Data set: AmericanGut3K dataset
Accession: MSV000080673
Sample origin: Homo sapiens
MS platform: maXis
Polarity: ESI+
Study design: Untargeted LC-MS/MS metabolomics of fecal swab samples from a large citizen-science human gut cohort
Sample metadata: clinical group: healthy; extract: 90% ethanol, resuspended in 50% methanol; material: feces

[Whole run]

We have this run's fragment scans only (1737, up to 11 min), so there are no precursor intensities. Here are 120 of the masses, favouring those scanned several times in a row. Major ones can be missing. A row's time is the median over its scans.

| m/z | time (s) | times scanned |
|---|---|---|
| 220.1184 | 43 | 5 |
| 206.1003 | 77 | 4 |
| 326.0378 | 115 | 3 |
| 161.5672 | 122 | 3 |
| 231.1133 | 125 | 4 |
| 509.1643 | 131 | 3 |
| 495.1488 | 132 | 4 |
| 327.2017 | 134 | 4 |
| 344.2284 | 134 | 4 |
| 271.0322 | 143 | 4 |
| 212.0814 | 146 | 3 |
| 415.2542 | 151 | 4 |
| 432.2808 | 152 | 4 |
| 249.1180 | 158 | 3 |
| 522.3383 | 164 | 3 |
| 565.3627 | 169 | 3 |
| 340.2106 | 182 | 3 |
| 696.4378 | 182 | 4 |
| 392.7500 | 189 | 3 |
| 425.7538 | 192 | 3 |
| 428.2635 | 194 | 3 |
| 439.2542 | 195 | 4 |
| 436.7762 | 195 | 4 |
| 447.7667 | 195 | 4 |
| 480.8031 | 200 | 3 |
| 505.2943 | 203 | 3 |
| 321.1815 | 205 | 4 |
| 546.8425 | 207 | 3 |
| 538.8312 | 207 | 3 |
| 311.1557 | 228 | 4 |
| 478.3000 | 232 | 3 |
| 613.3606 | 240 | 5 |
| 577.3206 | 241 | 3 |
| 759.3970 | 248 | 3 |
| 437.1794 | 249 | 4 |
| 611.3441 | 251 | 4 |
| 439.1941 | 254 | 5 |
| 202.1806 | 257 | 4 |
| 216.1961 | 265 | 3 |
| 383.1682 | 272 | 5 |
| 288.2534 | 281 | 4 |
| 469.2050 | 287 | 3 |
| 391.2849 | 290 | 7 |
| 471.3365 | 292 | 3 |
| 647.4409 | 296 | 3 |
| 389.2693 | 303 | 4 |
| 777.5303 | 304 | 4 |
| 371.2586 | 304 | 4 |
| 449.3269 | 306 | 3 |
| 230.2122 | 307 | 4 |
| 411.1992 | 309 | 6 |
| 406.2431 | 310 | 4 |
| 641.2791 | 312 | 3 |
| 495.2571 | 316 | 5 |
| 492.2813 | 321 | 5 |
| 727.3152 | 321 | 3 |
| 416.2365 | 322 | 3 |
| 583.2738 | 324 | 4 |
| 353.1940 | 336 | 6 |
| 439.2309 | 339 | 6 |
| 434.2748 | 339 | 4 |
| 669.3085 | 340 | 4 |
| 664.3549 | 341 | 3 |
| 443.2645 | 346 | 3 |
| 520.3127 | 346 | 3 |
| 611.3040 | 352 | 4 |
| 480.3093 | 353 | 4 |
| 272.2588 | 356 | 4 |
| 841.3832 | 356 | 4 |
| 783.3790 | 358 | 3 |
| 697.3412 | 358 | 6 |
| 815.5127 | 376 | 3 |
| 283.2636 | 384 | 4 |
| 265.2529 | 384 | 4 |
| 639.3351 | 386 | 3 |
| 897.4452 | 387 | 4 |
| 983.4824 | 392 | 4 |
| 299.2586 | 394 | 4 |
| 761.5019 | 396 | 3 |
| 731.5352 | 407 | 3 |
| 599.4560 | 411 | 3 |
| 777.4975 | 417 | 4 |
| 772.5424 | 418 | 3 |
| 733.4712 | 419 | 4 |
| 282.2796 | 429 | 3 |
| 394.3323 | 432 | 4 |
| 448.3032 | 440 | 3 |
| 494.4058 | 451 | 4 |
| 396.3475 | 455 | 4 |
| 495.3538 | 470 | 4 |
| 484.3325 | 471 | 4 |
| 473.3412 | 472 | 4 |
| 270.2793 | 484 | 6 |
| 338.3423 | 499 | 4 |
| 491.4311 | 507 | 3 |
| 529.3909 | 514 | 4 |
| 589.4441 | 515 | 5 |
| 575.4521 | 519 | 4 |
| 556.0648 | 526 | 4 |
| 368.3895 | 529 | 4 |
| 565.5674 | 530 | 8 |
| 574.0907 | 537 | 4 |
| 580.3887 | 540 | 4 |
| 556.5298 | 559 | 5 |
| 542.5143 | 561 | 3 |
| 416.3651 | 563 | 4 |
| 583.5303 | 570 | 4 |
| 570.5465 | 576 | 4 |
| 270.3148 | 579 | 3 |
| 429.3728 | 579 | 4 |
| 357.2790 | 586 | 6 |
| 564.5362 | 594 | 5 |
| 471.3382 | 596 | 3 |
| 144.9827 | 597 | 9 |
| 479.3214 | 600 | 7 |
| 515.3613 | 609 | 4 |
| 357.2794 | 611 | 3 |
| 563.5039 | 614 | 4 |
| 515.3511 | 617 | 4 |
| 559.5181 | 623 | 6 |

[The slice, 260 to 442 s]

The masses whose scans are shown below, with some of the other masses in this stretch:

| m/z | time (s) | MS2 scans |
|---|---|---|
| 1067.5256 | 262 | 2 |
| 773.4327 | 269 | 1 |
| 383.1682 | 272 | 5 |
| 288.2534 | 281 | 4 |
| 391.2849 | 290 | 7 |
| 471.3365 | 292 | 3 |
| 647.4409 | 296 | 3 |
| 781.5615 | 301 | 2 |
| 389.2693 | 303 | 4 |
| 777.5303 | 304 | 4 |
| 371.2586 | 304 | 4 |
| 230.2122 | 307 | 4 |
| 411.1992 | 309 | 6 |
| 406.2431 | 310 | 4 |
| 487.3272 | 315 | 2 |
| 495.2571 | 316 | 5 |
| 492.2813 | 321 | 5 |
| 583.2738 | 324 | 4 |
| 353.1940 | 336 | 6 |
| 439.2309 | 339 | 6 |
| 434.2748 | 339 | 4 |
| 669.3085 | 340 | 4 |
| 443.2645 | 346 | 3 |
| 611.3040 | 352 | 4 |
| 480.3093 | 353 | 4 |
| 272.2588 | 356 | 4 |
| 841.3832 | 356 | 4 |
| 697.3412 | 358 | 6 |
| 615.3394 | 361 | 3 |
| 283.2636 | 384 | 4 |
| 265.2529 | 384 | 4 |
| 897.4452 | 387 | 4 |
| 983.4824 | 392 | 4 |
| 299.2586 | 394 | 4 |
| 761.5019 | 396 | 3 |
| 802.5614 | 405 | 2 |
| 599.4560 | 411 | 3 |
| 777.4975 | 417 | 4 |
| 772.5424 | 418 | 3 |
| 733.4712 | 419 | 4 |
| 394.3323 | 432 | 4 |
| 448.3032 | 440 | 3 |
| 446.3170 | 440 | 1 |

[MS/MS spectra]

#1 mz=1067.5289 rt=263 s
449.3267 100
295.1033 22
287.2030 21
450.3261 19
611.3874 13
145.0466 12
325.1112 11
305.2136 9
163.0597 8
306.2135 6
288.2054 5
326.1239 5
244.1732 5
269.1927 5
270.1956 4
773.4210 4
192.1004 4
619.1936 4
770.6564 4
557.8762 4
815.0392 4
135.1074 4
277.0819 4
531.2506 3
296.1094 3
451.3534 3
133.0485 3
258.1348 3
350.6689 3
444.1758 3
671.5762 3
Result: Ion C50H83O24+, likely [M+H]+ of C50H82O24; structure open. Class: Steroids and steroid derivatives.
Possible structures for C50H82O24 [M+H]+ (probability):
  CC1CCC2(OC1)OC1CC3C4CC(O)C5CC(OC6OC(CO)C(OC7OC(CO)C(O)C(OC8OCC(O)C(O)C8O)C7OC7OC(CO)C(O)C(O)C7O)C(O)C6O)C(O)CC5(C)C4CCC3(C)C1C2C (38%)
  CC1CCC2(OC1)OC1C(O)C3C4CCC5CC(OC6OC(CO)C(OC7OC(CO)C(O)C(OC8OCC(O)C(O)C8O)C7OC7OC(CO)C(O)C(O)C7O)C(O)C6O)C(O)CC5(C)C4CCC3(C)C1C2C (15%)
  CC1CCC2(OC1)OC1CC3C4CC(O)C5CC(OC6OC(CO)C(OC7OC(CO)C(OC8OCC(O)C(O)C8O)C(O)C7OC7OC(CO)C(O)C(O)C7O)C(O)C6O)C(O)CC5(C)C4CCC3(C)C1C2C (12%)
  CC1CCC2(OC1)OC1CC3C4CC(O)C5CC(OC6OC(CO)C(OC7OC(CO)C(O)C(OC8OCC(O)C(O)C8OC8OC(CO)C(O)C(O)C8O)C7O)C(O)C6O)C(O)CC5(C)C4CCC3(C)C1C2C (3%)
  other (32%)
Peak assignments:
  163.0597: C6H11O5+
  295.1033: C11H19O9+
  449.3267: C27H45O5+

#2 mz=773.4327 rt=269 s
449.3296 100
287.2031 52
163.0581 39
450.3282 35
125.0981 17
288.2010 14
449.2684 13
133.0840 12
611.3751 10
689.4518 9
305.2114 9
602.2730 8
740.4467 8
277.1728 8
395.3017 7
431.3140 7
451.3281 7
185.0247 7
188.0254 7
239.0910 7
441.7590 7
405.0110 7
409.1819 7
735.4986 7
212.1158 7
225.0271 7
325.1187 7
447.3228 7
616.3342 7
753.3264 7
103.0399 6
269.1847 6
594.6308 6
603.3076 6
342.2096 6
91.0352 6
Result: No annotation.

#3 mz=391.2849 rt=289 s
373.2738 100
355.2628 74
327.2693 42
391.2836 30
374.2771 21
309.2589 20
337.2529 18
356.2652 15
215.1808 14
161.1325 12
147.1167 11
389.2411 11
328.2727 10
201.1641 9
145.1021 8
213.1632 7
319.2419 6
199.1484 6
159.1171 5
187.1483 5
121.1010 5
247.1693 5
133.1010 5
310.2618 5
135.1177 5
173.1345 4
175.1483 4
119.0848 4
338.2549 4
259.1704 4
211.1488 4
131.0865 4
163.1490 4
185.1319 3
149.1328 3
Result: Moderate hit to 12-Ketolithocholic acid, CC(CCC(=O)O)C1CCC2C3CCC4CC(O)CCC4(C)C3CC(=O)C12C; C24H38O4 as [M+H]+. The formula is firmer than the structure. Belongs to Steroids and steroid derivatives.
Peak assignments:
  119.0848: C9H11+
  121.1010: C9H13+
  131.0865: C10H11+
  135.1177: C10H15+
  145.1021: C11H13+
  147.1167: C11H15+
  149.1328: C11H17+
  159.1171: C12H15+
  161.1325: C12H17+
  163.1490: C12H19+
  175.1483: C13H19+
  185.1319: C14H17+
  187.1483: C14H19+
  199.1484: C15H19+
  201.1641: C15H21+
  211.1488: C16H19+
  213.1632: C16H21+
  247.1693: C16H23O2+
  259.1704: C17H23O2+
  309.2589: C23H33+
  319.2419: C24H31+
  327.2693: C23H35O+ (CH2O2 + H2O lost)
  337.2529: C24H33O+ (3 H2O lost)
  355.2628: C24H35O2+ (2 H2O lost)
  373.2738: C24H37O3+ (H2O lost)
  391.2836: C24H39O4+ (precursor)

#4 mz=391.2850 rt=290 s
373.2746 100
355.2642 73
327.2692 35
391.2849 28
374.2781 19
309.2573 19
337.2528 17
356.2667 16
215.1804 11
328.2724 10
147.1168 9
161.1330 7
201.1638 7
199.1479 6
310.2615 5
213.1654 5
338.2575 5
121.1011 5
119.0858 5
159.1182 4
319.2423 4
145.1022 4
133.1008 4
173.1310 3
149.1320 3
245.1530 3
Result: Formula C24H38O4, ion [M+H]+. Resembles 12-Ketolithocholic acid (CC(CCC(=O)O)C1CCC2C3CCC4CC(O)CCC4(C)C3CC(=O)C12C) but not peak for peak; possibly an isomer. (Lipids and lipid-like molecules / Steroids and steroid derivatives).
Peak assignments:
  119.0858: C9H11+
  121.1011: C9H13+
  145.1022: C11H13+
  147.1168: C11H15+
  149.1320: C11H17+
  161.1330: C12H17+
  199.1479: C15H19+
  201.1638: C15H21+
  215.1804: C16H23+
  309.2573: C23H33+
  319.2423: C24H31+
  327.2692: C23H35O+ (CH2O2 + H2O lost)
  337.2528: C24H33O+ (3 H2O lost)
  355.2642: C24H35O2+ (2 H2O lost)
  373.2746: C24H37O3+ (H2O lost)
  391.2849: C24H39O4+ (precursor)

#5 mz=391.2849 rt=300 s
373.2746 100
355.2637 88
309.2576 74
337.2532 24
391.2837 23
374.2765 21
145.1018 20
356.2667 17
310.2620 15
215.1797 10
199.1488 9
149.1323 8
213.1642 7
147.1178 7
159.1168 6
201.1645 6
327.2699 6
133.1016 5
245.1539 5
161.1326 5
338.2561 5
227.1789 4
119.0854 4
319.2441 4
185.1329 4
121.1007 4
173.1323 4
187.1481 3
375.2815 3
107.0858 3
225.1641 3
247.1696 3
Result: Putatively 12-Ketolithocholic acid (C24H38O4, [M+H]+): CC(CCC(=O)O)C1CCC2C3CCC4CC(O)CCC4(C)C3CC(=O)C12C. Belongs to Steroids and steroid derivatives.
Peak assignments:
  107.0858: C8H11+
  119.0854: C9H11+
  121.1007: C9H13+
  145.1018: C11H13+
  147.1178: C11H15+
  149.1323: C11H17+
  159.1168: C12H15+
  161.1326: C12H17+
  173.1323: C13H17+
  185.1329: C14H17+
  187.1481: C14H19+
  199.1488: C15H19+
  201.1645: C15H21+
  213.1642: C16H21+
  215.1797: C16H23+
  227.1789: C17H23+
  245.1539: C16H21O2+
  309.2576: C23H33+
  337.2532: C24H33O+ (3 H2O lost)
  355.2637: C24H35O2+ (2 H2O lost)
  373.2746: C24H37O3+ (H2O lost)
  391.2837: C24H39O4+ (precursor)

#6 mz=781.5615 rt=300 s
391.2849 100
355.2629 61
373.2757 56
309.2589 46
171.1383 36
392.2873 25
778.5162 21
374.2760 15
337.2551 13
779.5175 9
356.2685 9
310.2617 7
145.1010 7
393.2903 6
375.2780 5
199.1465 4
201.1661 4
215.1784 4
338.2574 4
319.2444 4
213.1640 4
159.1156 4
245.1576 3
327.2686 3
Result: Composition C48H77O8+; not identified further. Class: Steroids and steroid derivatives.
Peak assignments:
  145.1010: C11H13+
  171.1383: C10H19O2+
  309.2589: C23H33+
  355.2629: C24H35O2+
  391.2849: C24H39O4+

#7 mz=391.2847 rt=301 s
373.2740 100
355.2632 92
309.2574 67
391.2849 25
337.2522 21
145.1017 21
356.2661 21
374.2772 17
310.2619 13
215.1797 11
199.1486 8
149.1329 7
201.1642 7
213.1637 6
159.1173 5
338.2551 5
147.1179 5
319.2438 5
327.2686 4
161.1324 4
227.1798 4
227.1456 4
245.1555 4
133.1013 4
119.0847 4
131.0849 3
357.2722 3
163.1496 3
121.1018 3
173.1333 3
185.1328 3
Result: Putatively 12-Ketolithocholic acid (C24H38O4, [M+H]+): C12CC(=O)C3(C)C(C(C)CCC(=O)O)CCC3C1CCC1CC(O)CCC12C. (Lipids and lipid-like molecules > Steroids and steroid derivatives).
Peak assignments:
  145.1017: C11H13+
  149.1329: C11H17+
  161.1324: C12H17+
  199.1486: C15H19+
  201.1642: C15H21+
  213.1637: C16H21+
  215.1797: C16H23+
  227.1798: C17H23+
  309.2574: C23H33+
  327.2686: C23H35O+ (CH2O2 + H2O lost)
  337.2522: C24H33O+ (3 H2O lost)
  355.2632: C24H35O2+ (2 H2O lost)
  373.2740: C24H37O3+ (H2O lost)
  391.2849: C24H39O4+ (precursor)

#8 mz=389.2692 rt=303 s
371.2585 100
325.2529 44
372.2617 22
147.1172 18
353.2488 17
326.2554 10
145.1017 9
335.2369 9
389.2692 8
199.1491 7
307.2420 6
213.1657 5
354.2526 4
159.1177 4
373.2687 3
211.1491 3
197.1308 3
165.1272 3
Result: Composition C24H37O4+; not identified further. Class: Steroids and steroid derivatives.
Peak assignments:
  145.1017: C11H13+
  147.1172: C11H15+
  199.1491: C15H19+
  307.2420: C23H31+
  325.2529: C23H33O+ (CH2O2 + H2O lost)
  335.2369: C24H31O+ (3 H2O lost)
  353.2488: C24H33O2+ (2 H2O lost)
  371.2585: C24H35O3+ (H2O lost)
  389.2692: C24H37O4+ (precursor)

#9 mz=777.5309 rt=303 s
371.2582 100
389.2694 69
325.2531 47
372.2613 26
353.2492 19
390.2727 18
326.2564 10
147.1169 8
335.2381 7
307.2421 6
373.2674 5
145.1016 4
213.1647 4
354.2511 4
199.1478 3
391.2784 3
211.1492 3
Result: Composition C48H73O8+; not identified further. Class: Steroids and steroid derivatives.
Peak assignments:
  145.1016: C11H13+
  147.1169: C11H15+
  213.1647: C16H21+
  307.2421: C23H31+
  325.2531: C23H33O+
  335.2381: C24H31O+
  353.2492: C24H33O2+
  371.2582: C24H35O3+
  389.2694: C24H37O4+

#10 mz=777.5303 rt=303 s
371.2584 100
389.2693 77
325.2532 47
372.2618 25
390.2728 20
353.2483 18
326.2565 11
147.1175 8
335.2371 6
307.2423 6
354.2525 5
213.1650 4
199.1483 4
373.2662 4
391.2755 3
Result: Composition C48H73O8+; not identified further. Class: Steroids and steroid derivatives.
Peak assignments:
  147.1175: C11H15+
  199.1483: C15H19+
  213.1650: C16H21+
  307.2423: C23H31+
  325.2532: C23H33O+
  335.2371: C24H31O+
  353.2483: C24H33O2+
  371.2584: C24H35O3+
  389.2693: C24H37O4+

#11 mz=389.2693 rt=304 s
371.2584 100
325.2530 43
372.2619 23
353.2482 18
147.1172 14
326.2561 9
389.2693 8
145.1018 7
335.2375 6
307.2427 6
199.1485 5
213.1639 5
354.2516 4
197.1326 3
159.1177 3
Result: Composition C24H37O4+; not identified further. Class: Steroids and steroid derivatives.
Peak assignments:
  145.1018: C11H13+
  147.1172: C11H15+
  199.1485: C15H19+
  213.1639: C16H21+
  307.2427: C23H31+
  325.2530: C23H33O+ (CH2O2 + H2O lost)
  335.2375: C24H31O+ (3 H2O lost)
  353.2482: C24H33O2+ (2 H2O lost)
  371.2584: C24H35O3+ (H2O lost)
  389.2693: C24H37O4+ (precursor)

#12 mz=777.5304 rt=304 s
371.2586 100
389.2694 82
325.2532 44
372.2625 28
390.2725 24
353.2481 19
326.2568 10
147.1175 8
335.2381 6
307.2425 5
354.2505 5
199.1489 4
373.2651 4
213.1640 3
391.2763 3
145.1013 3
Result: Composition C48H73O8+; not identified further. Class: Steroids and steroid derivatives.
Peak assignments:
  147.1175: C11H15+
  199.1489: C15H19+
  307.2425: C23H31+
  325.2532: C23H33O+
  335.2381: C24H31O+
  353.2481: C24H33O2+
  371.2586: C24H35O3+
  389.2694: C24H37O4+

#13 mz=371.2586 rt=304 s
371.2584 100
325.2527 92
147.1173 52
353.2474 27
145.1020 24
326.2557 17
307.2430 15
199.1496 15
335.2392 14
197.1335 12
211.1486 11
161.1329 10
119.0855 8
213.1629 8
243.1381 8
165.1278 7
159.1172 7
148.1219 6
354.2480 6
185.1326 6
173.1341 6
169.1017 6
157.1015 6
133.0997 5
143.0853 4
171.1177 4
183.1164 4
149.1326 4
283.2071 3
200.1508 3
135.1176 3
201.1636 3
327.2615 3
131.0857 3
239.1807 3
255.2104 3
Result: Composition C24H35O3+; not identified further. Class: Steroids and steroid derivatives.
Peak assignments:
  119.0855: C9H11+
  143.0853: C11H11+
  145.1020: C11H13+
  147.1173: C11H15+
  157.1015: C12H13+
  159.1172: C12H15+
  161.1329: C12H17+
  165.1278: C11H17O+
  169.1017: C13H13+
  171.1177: C13H15+
  183.1164: C14H15+
  185.1326: C14H17+
  197.1335: C15H17+
  211.1486: C16H19+
  243.1381: C16H19O2+
  307.2430: C23H31+ (CH2O2 + H2O lost)
  325.2527: C23H33O+ (CH2O2 lost)
  353.2474: C24H33O2+ (H2O lost)
  371.2584: C24H35O3+ (precursor)

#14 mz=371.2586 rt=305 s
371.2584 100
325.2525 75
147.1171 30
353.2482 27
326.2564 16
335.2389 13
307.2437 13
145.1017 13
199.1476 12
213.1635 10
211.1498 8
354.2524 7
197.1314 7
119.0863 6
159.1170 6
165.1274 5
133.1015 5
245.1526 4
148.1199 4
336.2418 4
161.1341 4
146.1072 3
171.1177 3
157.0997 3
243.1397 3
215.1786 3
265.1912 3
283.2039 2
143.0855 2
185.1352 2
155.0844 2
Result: Composition C24H35O3+; not identified further. Class: Steroids and steroid derivatives.
Possible structures for C24H34O3 [M+H]+ (probability):
  CC(CCC(=O)O)C1CCC2C3C=CC4C=CCCC4(C)C3CC(=O)C12C (in silico) (10%)
  3-Oxo-5beta-chola-8(14),11-dien-24-oic Acid, CC(CCC(=O)O)C1CCC2=C3CCC4CC(=O)CCC4(C)C3C=CC21C (4%)
  other (86%)
Peak assignments:
  119.0863: C9H11+
  145.1017: C11H13+
  147.1171: C11H15+
  159.1170: C12H15+
  165.1274: C11H17O+
  171.1177: C13H15+
  199.1476: C15H19+
  213.1635: C16H21+
  325.2525: C23H33O+ (CH2O2 lost)
  353.2482: C24H33O2+ (H2O lost)
  371.2584: C24H35O3+ (precursor)

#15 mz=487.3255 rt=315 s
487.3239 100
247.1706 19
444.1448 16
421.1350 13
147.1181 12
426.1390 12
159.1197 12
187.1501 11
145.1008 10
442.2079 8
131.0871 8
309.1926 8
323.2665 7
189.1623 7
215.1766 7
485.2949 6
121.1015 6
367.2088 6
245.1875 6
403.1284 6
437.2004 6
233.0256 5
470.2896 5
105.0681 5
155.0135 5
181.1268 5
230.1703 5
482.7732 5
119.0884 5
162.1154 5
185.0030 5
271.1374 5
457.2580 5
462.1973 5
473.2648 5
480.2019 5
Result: Low-mass fragments fit 121.1015 C9H13+.

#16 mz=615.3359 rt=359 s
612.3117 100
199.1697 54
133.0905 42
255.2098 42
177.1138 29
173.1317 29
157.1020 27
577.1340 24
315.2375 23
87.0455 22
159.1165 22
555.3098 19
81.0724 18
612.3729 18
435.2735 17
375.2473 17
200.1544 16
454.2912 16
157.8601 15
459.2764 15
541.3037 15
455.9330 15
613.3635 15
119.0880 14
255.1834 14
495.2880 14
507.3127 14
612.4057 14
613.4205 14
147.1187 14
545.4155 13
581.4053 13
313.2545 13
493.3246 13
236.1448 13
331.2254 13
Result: Tentative composition C31H51O12+. A better scan would help confirm this.

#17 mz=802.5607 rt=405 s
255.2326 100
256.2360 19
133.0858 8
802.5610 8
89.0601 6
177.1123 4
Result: Low-mass fragments fit 89.0601 C4H9O2+.

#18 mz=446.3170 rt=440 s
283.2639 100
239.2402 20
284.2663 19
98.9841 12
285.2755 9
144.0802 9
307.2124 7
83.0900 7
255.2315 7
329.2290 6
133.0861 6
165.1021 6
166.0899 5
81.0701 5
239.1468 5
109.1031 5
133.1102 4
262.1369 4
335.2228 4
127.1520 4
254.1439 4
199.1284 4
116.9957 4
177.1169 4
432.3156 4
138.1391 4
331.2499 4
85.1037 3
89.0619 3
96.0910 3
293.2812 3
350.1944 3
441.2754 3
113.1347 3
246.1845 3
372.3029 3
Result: Low-mass fragments fit 165.1021 C9H13N2O+, 81.0701 C6H9+.

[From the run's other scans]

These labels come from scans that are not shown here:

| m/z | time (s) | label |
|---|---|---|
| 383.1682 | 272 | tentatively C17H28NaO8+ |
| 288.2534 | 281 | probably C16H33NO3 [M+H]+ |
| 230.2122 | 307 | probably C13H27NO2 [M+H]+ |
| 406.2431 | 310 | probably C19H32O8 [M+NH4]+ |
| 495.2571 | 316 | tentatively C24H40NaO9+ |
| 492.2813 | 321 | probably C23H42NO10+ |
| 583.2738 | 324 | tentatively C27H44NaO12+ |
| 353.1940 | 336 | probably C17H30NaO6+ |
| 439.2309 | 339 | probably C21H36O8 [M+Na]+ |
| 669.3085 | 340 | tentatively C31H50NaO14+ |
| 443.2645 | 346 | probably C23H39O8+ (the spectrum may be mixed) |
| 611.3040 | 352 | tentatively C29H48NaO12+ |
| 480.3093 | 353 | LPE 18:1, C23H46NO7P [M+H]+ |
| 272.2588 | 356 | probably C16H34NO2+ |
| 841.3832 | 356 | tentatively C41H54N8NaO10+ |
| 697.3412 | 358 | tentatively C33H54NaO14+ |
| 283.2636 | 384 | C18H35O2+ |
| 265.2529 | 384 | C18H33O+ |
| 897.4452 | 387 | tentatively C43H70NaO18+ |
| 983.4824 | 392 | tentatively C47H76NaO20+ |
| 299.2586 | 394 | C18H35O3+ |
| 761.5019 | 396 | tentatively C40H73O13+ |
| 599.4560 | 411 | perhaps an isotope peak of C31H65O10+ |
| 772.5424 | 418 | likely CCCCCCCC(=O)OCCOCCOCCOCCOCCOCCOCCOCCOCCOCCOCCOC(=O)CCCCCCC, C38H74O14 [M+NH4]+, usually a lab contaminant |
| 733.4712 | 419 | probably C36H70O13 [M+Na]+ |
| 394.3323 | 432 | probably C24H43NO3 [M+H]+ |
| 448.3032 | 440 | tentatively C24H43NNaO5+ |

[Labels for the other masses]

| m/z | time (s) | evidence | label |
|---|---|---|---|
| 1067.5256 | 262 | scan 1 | probably C50H82O24 [M+H]+ |
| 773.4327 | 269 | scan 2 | not assigned |
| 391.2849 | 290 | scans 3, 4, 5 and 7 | putatively 12-Ketolithocholic acid, C24H38O4 [M+H]+ |
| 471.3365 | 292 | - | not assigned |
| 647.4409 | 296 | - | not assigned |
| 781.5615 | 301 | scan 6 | C48H77O8+ |
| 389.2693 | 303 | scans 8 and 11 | C24H37O4+ |
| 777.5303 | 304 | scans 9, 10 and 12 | C48H73O8+ |
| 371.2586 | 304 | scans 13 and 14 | C24H35O3+ |
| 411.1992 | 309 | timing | probably [M+Na]+ of the molecule that gives 406.2431 (C19H32O8) |
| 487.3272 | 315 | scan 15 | not assigned |
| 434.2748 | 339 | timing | probably [M+NH4]+ of the molecule that gives 439.2309 (C21H36O8) |
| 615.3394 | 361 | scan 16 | tentatively C31H51O12+ |
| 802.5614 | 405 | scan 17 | not assigned |
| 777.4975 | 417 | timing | probably [M+Na]+ of the molecule that gives 772.5424 (C38H74O14), usually a lab contaminant |
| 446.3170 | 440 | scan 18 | not assigned |

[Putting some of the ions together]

- At 310 s, 2 masses probably come from one molecule, C19H32O8: 406.2431 [M+NH4]+ and 411.1992 [M+Na]+.
- At 339 s, 2 masses probably come from one molecule, C21H36O8: 439.2309 [M+Na]+ and 434.2748 [M+NH4]+.
- At 418 s, 2 masses probably come from one molecule, likely CCCCCCCC(=O)OCCOCCOCCOCCOCCOCCOCCOCCOCCOCCOCCOC(=O)CCCCCCC (C38H74O14), usually a lab contaminant: 772.5424 [M+NH4]+ and 777.4975 [M+Na]+.